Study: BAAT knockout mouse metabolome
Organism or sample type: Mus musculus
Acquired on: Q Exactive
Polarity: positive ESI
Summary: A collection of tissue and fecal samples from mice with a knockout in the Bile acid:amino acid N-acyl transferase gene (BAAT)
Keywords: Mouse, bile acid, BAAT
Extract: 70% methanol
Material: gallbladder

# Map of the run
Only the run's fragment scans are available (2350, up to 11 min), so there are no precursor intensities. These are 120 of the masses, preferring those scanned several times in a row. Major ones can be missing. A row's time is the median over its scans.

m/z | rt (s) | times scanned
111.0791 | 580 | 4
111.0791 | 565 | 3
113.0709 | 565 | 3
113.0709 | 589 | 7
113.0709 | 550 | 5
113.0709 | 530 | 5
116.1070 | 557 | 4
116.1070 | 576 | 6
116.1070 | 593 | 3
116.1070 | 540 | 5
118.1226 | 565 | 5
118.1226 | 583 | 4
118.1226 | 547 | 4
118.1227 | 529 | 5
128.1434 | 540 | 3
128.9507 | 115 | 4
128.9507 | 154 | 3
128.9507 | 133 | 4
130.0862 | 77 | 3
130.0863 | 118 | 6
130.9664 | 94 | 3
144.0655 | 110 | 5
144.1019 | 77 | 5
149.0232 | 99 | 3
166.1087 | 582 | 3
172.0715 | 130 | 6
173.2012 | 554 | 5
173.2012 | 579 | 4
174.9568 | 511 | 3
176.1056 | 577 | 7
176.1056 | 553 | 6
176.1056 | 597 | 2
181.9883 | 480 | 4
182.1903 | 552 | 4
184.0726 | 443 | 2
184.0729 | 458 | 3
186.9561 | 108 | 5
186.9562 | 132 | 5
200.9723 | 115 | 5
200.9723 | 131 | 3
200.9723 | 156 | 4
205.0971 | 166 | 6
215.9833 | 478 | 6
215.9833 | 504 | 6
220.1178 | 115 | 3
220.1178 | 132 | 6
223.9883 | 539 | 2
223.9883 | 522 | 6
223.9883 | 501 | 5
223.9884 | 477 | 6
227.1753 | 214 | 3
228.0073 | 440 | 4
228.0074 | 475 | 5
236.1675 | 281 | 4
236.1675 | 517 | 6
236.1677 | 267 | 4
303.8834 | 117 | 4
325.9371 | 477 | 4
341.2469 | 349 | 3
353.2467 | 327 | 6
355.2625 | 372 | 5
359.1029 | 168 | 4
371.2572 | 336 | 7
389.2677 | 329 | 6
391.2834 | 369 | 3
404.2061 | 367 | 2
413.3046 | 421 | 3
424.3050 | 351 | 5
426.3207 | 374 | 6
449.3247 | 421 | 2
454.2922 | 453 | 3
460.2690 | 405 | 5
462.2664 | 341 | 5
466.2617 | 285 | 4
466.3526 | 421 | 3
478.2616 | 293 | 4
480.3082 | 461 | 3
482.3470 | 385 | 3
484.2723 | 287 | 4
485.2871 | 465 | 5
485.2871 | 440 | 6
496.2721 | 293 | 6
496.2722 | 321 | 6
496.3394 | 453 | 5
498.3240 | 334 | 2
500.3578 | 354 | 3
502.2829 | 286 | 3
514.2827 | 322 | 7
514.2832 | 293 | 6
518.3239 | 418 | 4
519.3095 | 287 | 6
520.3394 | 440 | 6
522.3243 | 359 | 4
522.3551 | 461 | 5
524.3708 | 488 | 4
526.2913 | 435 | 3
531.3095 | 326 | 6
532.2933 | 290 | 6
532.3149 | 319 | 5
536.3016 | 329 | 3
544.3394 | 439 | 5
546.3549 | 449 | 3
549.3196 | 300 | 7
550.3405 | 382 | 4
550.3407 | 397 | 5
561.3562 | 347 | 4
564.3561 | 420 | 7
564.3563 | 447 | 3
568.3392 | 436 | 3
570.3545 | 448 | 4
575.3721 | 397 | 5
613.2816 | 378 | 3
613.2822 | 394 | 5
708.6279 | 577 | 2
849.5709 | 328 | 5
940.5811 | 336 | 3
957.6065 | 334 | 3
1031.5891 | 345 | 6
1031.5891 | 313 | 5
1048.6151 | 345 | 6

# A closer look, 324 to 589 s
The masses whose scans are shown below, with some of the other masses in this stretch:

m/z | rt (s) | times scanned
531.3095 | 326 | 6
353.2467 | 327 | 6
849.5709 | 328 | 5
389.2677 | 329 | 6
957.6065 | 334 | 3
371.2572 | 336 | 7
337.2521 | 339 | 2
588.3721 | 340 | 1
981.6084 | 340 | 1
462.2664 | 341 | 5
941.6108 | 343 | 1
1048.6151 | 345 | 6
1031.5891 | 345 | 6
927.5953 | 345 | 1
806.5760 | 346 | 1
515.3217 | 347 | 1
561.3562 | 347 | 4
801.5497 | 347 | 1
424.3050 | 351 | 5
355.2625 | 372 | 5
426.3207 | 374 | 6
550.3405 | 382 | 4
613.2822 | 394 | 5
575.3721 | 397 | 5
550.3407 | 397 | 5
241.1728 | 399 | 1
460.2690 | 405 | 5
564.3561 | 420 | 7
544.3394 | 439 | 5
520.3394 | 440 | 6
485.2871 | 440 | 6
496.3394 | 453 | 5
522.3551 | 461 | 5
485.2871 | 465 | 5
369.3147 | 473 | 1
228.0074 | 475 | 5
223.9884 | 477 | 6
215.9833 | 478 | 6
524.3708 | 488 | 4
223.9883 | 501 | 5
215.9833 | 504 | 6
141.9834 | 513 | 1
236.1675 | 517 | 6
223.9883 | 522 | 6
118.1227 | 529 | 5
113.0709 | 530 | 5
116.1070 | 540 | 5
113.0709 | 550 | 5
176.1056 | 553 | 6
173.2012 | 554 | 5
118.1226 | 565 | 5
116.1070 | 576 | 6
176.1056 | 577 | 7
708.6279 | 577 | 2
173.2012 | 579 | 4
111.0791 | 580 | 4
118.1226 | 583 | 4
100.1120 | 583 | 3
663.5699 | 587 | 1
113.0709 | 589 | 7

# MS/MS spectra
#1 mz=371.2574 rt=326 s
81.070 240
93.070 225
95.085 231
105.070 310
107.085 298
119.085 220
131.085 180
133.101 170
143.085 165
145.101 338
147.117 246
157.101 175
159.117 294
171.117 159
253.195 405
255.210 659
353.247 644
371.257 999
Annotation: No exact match. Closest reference: 9-acetyl-17-hydroxy-10,14-dimethyl-20-oxahexacyclo[11.9.0.0<2,10>.0<4,9>.0<14, 19>.0<19,21>]docosane, CC(=O)C12CCCCC1CC1C3CC4OC45CC(O)CCC5(C)C3CCC12C ([M+H-H2O]+ 369.2788), shifted by +1.9793 (+O -CH2). That gives C24H35O3+. The link is tentative.
Peaks:
- m/z 81.070 C6H9+
- m/z 93.070 C7H9+
- m/z 95.085 C7H11+
- m/z 105.070 C8H9+
- m/z 107.085 C8H11+
- m/z 119.085 C9H11+
- m/z 131.085 C10H11+
- m/z 133.101 C10H13+
- m/z 143.085 C11H11+
- m/z 145.101 C11H13+
- m/z 147.117 C11H15+
- m/z 157.101 C12H13+
- m/z 159.117 C12H15+
- m/z 171.117 C13H15+
- m/z 353.247 C24H33O2+ (H2O lost)
- m/z 371.257 precursor

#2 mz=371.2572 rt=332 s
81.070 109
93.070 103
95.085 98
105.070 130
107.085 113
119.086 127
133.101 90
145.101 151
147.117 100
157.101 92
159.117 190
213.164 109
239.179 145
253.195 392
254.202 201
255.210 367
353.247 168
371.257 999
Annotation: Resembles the [M+H-2H2O]+ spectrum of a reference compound (CC(C(O)CC(=O)O)C1CCC2C3C(O)CC4CC(O)CCC4(C)C3CCC12C, m/z 373.2737); the precursor differs by -H2. Ion formula C24H35O3+. The link is tentative.
Peaks:
- m/z 93.070 C7H9+
- m/z 95.085 C7H11+
- m/z 105.070 C8H9+
- m/z 107.085 C8H11+
- m/z 119.086 C9H11+
- m/z 133.101 C10H13+
- m/z 145.101 C11H13+
- m/z 147.117 C11H15+
- m/z 157.101 C12H13+
- m/z 159.117 C12H15+
- m/z 213.164 C16H21+
- m/z 253.195 C19H25+
- m/z 254.202 C19H26+•
- m/z 255.210 C19H27+
- m/z 353.247 C24H33O2+ (H2O lost)
- m/z 371.257 precursor

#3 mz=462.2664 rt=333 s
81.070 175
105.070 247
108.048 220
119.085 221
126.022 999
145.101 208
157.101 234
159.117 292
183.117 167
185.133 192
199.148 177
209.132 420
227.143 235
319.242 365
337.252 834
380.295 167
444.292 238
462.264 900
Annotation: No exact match. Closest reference: (((7a,12b)-7,12-dihydroxy-24-oxocholan-24-yl)amino)ethanesulfonic acid, CC(CCC(=O)NCCS(=O)(=O)O)C1CCC2C3C(O)CC4CCCCC4(C)C3CC(O)C12C ([M+H-2H2O]+ 464.2829), shifted by -2.0157 (-H2). Ion formula C26H40NO4S+. The scaffold is a hypothesis.
Peaks:
- m/z 81.070 C6H9+
- m/z 105.070 C8H9+
- m/z 119.085 C9H11+
- m/z 126.022 C2H8NO3S+
- m/z 145.101 C11H13+
- m/z 157.101 C12H13+
- m/z 159.117 C12H15+
- m/z 183.117 C14H15+
- m/z 185.133 C14H17+
- m/z 199.148 C15H19+
- m/z 209.132 C16H17+
- m/z 227.143 C16H19O+
- m/z 319.242 C24H31+
- m/z 337.252 C24H33O+
- m/z 462.264 precursor

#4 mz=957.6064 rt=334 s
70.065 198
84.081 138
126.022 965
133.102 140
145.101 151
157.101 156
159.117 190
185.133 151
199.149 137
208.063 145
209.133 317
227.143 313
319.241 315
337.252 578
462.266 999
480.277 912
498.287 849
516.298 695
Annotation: Fragments with one fitting formula: 159.117 C12H15+, 157.101 C12H13+, 145.101 C11H13+, 133.102 C10H13+, 84.081 C5H10N+, 70.065 C4H8N+. Commonly read as 70.065 (proline immonium), though other structures fit.

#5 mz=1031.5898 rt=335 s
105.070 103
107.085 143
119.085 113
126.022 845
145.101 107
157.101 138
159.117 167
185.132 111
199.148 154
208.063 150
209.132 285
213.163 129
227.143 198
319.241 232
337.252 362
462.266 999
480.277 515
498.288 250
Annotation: Ion formula C52H91N2O14S2+; adduct and structure open. Estimated probability 1.00. Likely class: Steroids and steroid derivatives.
Peaks:
- m/z 105.070 C8H9+
- m/z 107.085 C8H11+
- m/z 119.085 C9H11+
- m/z 126.022 C2H8NO3S+
- m/z 145.101 C11H13+
- m/z 157.101 C12H13+
- m/z 159.117 C12H15+
- m/z 185.132 C14H17+
- m/z 199.148 C15H19+
- m/z 208.063 C7H14NO4S+
- m/z 213.163 C16H21+
- m/z 227.143 C16H19O+
- m/z 462.266 C26H40NO4S+
- m/z 498.288 C26H44NO6S+

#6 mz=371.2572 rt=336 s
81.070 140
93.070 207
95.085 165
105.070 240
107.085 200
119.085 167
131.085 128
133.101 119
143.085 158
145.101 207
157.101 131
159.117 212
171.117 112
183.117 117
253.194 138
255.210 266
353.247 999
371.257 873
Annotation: Ion formula C24H35O3+; adduct and structure open. Estimated probability 1.00. Likely class: Steroids and steroid derivatives.
Peaks:
- m/z 81.070 C6H9+
- m/z 93.070 C7H9+
- m/z 95.085 C7H11+
- m/z 105.070 C8H9+
- m/z 107.085 C8H11+
- m/z 119.085 C9H11+
- m/z 131.085 C10H11+
- m/z 133.101 C10H13+
- m/z 143.085 C11H11+
- m/z 145.101 C11H13+
- m/z 157.101 C12H13+
- m/z 159.117 C12H15+
- m/z 171.117 C13H15+
- m/z 183.117 C14H15+
- m/z 253.194 C19H25+
- m/z 255.210 C19H27+
- m/z 353.247 C24H33O2+ (H2O lost)
- m/z 371.257 precursor

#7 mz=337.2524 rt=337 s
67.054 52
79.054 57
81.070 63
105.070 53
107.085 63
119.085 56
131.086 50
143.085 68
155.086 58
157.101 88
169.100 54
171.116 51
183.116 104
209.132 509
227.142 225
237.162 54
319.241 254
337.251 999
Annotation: Ion formula probably C24H33O+. Estimated probability 0.84.
Peaks:
- m/z 67.054 C5H7+
- m/z 79.054 C6H7+
- m/z 81.070 C6H9+
- m/z 105.070 C8H9+
- m/z 107.085 C8H11+
- m/z 119.085 C9H11+
- m/z 131.086 C10H11+
- m/z 143.085 C11H11+
- m/z 155.086 C12H11+
- m/z 157.101 C12H13+
- m/z 169.100 C13H13+
- m/z 171.116 C13H15+
- m/z 183.116 C14H15+
- m/z 209.132 C16H17+
- m/z 227.142 C16H19O+
- m/z 319.241 C24H31+ (H2O lost)
- m/z 337.251 precursor

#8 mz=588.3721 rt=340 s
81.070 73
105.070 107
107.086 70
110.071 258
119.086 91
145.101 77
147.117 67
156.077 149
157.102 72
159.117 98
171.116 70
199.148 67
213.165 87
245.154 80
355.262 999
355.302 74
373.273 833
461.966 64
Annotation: Ion formula C30H54NO10+; adduct and structure open. Much of the strong signal is not assigned to this ion.

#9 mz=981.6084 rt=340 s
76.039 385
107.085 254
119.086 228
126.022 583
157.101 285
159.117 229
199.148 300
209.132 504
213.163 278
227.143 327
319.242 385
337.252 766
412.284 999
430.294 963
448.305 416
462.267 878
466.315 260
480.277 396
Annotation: Fragments with one fitting formula: 159.117 C12H15+, 157.101 C12H13+, 119.086 C9H11+, 107.085 C8H11+, 76.039 C2H6NO2+.

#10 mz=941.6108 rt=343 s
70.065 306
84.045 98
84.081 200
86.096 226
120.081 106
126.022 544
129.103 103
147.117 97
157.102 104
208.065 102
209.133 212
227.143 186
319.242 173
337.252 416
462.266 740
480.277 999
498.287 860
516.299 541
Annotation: Ion formula probably C54H89N2O7S2+. Another ion of the same compound would help confirm this. Estimated probability 0.66.
Peaks:
- m/z 70.065 C4H8N+
- m/z 84.045 C4H6NO+
- m/z 84.081 C5H10N+
- m/z 86.096 C5H12N+
- m/z 120.081 C8H10N+
- m/z 126.022 C2H8NO3S+
- m/z 129.103 C6H13N2O+
- m/z 147.117 C11H15+
- m/z 157.102 C12H13+
- m/z 209.133 C16H17+
- m/z 227.143 C16H19O+
- m/z 462.266 C26H40NO4S+
- m/z 480.277 C26H42NO5S+
- m/z 516.299 C26H46NO7S+

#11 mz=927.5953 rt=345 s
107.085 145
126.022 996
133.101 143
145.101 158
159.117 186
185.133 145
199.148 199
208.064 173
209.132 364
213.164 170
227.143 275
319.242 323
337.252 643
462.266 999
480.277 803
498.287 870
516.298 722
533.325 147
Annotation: Fragments with one fitting formula: 159.117 C12H15+, 145.101 C11H13+, 133.101 C10H13+, 107.085 C8H11+.

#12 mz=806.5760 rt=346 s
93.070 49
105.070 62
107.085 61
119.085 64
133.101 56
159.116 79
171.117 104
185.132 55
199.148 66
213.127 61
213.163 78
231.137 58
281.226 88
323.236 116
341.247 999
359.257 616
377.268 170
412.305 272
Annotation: Ion formula probably C46H80NO10+. Another ion of the same compound would help confirm this. Estimated probability 0.50.
Peaks:
- m/z 93.070 C7H9+
- m/z 105.070 C8H9+
- m/z 107.085 C8H11+
- m/z 119.085 C9H11+
- m/z 133.101 C10H13+
- m/z 159.116 C12H15+
- m/z 171.117 C13H15+
- m/z 185.132 C14H17+
- m/z 199.148 C15H19+
- m/z 213.127 C15H17O+
- m/z 213.163 C16H21+
- m/z 281.226 C21H29+
- m/z 323.236 C23H31O+
- m/z 341.247 C23H33O2+
- m/z 359.257 C23H35O3+
- m/z 377.268 C23H37O4+
- m/z 412.305 C23H42NO5+

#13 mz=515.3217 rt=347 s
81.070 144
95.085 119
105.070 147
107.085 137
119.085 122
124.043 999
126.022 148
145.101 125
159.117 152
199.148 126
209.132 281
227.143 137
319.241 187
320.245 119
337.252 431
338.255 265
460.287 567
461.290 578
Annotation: Tentatively CC(CCC(=O)NCCS(C)(=O)=O)C1CCC2C3C(O)CC4CC(O)CCC4(C)C3CC(O)C12C or a related isomer (C27H47NO6S, [M+H]+). Estimated probability 0.51. Likely class: Steroids and steroid derivatives. The selected precursor is its M+1 isotope peak.

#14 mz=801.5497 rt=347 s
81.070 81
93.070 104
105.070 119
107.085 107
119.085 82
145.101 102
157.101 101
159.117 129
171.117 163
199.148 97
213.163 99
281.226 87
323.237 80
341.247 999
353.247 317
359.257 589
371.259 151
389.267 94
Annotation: Fragments with one fitting formula: 171.117 C13H15+, 159.117 C12H15+, 157.101 C12H13+, 145.101 C11H13+, 119.085 C9H11+, 107.085 C8H11+, 105.070 C8H9+, 93.070 C7H9+, 81.070 C6H9+.

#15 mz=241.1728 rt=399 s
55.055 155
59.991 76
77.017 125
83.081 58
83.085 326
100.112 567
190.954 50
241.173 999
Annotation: [M+H]+ of C13H24N2S, probably N,N'-Dicyclohexylthiourea, S=C(NC1CCCCC1)NC1CCCCC1. Estimated probability 0.87. Likely class: Thioureas.
Structure candidates for C13H24N2S [M+H]+, most likely first:
- 0.87 N,N'-Dicyclohexylthiourea, S=C(NC1CCCCC1)NC1CCCCC1
- 0.13 something else
Peaks:
- m/z 55.055 C4H7+
- m/z 59.991 CH2NS+
- m/z 83.085 C6H11+ (piece *C1CCCCC1)
- m/z 100.112 C6H14N+ (piece *NC1CCCCC1)
- m/z 241.173 precursor

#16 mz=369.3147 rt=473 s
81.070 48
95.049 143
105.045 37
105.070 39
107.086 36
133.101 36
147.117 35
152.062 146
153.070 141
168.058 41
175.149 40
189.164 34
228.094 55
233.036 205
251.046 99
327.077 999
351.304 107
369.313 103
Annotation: Ion formula probably C26H41O+. Much of the strong signal is not assigned to this ion.

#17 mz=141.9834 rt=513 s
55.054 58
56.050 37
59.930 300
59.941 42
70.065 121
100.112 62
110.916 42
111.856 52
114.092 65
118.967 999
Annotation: Likely inorganic or metal-containing ion. This scan alone may not settle the call. Estimated probability 0.78.

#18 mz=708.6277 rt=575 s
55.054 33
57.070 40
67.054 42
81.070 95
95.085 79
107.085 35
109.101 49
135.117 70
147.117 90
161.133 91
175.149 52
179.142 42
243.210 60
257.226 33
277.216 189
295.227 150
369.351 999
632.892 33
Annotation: Ion C47H82NO3+, likely [M+NH4]+ of C47H78O3; structure open. Estimated probability 0.84. Likely class: Steroids and steroid derivatives.
Peaks:
- m/z 57.070 C4H9+
- m/z 67.054 C5H7+
- m/z 81.070 C6H9+
- m/z 95.085 C7H11+
- m/z 109.101 C8H13+
- m/z 135.117 C10H15+
- m/z 147.117 C11H15+
- m/z 161.133 C12H17+
- m/z 175.149 C13H19+
- m/z 179.142 C12H19O+
- m/z 243.210 C18H27+
- m/z 277.216 C18H29O2+
- m/z 295.227 C18H31O3+
- m/z 369.351 C27H45+

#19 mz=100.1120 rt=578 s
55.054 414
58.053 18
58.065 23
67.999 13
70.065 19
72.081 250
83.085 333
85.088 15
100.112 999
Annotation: Ion formula C6H14N+; adduct and structure open. Estimated probability 1.00. Likely class: Organonitrogen compounds.
Peaks:
- m/z 55.054 C4H7+ (C2H7N lost)
- m/z 58.065 C3H8N+ (C3H6 lost)
- m/z 70.065 C4H8N+ (C2H6 lost)
- m/z 72.081 C4H10N+ (C2H4 lost)
- m/z 83.085 C6H11+ (NH3 lost)
- m/z 100.112 precursor

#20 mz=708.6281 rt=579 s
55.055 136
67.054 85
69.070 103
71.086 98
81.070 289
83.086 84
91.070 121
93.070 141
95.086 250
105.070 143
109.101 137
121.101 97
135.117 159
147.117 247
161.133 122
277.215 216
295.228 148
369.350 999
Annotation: Ion C47H82NO3+, likely [M+NH4]+ of C47H78O3; structure open. Estimated probability 0.98. Likely class: Steroids and steroid derivatives.
Peaks:
- m/z 55.055 C4H7+
- m/z 67.054 C5H7+
- m/z 69.070 C5H9+
- m/z 71.086 C5H11+
- m/z 81.070 C6H9+
- m/z 83.086 C6H11+
- m/z 93.070 C7H9+
- m/z 95.086 C7H11+
- m/z 105.070 C8H9+
- m/z 109.101 C8H13+
- m/z 121.101 C9H13+
- m/z 135.117 C10H15+
- m/z 147.117 C11H15+
- m/z 161.133 C12H17+
- m/z 277.215 C18H29O2+
- m/z 295.228 C18H31O3+
- m/z 369.350 C27H45+

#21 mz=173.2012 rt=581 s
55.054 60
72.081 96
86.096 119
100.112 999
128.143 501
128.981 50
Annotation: Ion C10H25N2+, likely [M+H]+ of C10H24N2; structure open. Estimated probability 0.97. Likely class: Organonitrogen compounds.
Structure candidates for C10H24N2 [M+H]+, most likely first:
- 0.13 1-N,1-N,3-N-triethylbutane-1,3-diamine, CCNC(C)CCN(CC)CC
- 0.87 something else
Peaks:
- m/z 55.054 C4H7+
- m/z 72.081 C4H10N+
- m/z 86.096 C5H12N+ (C5H13N lost)
- m/z 100.112 C6H14N+ (C4H11N lost)
- m/z 128.143 C8H18N+ (C2H7N lost)

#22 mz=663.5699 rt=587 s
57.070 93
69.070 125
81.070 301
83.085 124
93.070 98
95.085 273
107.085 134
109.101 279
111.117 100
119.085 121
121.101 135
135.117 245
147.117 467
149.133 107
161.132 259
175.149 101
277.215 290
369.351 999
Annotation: Tentatively CCCc1oc(CCCCCCCCC(=O)OC2CCC3(C)C(=CCC4C3CCC3(C)C(C(C)CCCC(C)C)CCC43)C2)c(C)c1C or a related isomer (C45H74O3, [M+H]+). Estimated probability 0.52. Likely class: Steroids and steroid derivatives.
Peaks:
- m/z 57.070 C4H9+
- m/z 69.070 C5H9+
- m/z 81.070 C6H9+
- m/z 83.085 C6H11+
- m/z 93.070 C7H9+
- m/z 95.085 C7H11+
- m/z 107.085 C8H11+
- m/z 109.101 C8H13+
- m/z 111.117 C8H15+
- m/z 119.085 C9H11+
- m/z 121.101 C9H13+
- m/z 135.117 C10H15+
- m/z 147.117 C11H15+
- m/z 149.133 C11H17+
- m/z 161.132 C12H17+
- m/z 175.149 C13H19+
- m/z 369.351 C27H45+

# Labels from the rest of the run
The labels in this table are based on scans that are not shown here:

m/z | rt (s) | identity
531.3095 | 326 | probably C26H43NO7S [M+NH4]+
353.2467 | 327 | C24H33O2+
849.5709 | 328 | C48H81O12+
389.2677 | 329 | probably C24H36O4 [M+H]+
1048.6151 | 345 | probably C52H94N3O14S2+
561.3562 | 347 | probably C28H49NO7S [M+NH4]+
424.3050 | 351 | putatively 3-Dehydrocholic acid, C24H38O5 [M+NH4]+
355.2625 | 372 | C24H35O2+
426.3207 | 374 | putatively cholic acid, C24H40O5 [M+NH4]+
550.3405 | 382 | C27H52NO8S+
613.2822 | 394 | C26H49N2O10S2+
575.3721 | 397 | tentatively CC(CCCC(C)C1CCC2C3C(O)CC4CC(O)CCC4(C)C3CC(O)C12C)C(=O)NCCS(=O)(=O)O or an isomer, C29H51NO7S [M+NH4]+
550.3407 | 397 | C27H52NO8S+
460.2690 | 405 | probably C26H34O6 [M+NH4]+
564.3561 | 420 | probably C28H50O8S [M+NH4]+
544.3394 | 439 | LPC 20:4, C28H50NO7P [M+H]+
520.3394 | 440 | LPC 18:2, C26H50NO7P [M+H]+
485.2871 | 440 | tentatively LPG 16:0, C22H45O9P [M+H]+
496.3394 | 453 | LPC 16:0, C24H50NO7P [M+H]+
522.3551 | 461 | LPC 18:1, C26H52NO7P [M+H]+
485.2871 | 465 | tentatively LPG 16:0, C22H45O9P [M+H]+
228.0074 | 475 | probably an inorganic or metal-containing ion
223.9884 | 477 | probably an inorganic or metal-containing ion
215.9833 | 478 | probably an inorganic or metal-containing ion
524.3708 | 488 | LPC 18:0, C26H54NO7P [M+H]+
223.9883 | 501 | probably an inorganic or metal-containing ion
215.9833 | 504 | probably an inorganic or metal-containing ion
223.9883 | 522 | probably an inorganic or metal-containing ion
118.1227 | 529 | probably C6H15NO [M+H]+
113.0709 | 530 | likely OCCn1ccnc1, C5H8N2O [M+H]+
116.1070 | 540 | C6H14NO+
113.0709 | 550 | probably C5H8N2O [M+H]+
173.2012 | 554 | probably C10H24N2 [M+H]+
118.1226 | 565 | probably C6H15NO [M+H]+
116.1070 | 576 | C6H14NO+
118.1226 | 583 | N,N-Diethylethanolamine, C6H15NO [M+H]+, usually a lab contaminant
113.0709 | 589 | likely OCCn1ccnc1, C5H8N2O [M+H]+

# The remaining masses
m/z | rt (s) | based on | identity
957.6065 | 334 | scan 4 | unknown
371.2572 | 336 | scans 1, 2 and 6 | C24H35O3+
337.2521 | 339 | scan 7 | tentatively C24H33O+
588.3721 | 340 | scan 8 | probably C30H54NO10+ (the spectrum may be mixed)
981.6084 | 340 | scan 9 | unknown
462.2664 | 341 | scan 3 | C26H40NO4S+
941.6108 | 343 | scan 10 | tentatively C54H89N2O7S2+
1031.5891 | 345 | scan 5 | C52H91N2O14S2+
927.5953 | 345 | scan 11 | unknown
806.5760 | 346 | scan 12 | tentatively C46H80NO10+
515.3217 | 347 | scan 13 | perhaps an isotope peak of C27H48NO6S+
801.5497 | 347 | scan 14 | unknown
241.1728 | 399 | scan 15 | likely N,N'-Dicyclohexylthiourea, C13H24N2S [M+H]+, usually a lab contaminant
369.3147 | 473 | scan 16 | tentatively C26H41O+ (the spectrum may be mixed)
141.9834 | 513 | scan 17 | probably an inorganic or metal-containing ion
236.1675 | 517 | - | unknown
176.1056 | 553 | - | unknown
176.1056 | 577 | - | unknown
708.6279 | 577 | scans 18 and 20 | probably C47H78O3 [M+NH4]+
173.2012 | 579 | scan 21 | probably C10H24N2 [M+H]+
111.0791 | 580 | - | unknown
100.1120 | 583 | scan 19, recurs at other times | C6H14N+ (perhaps background, or a peak's tail)
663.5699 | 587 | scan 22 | tentatively CCCc1oc(CCCCCCCCC(=O)OC2CCC3(C)C(=CCC4C3CCC3(C)C(C(C)CCCC(C)C)CCC43)C2)c(C)c1C or an isomer, C45H74O3 [M+H]+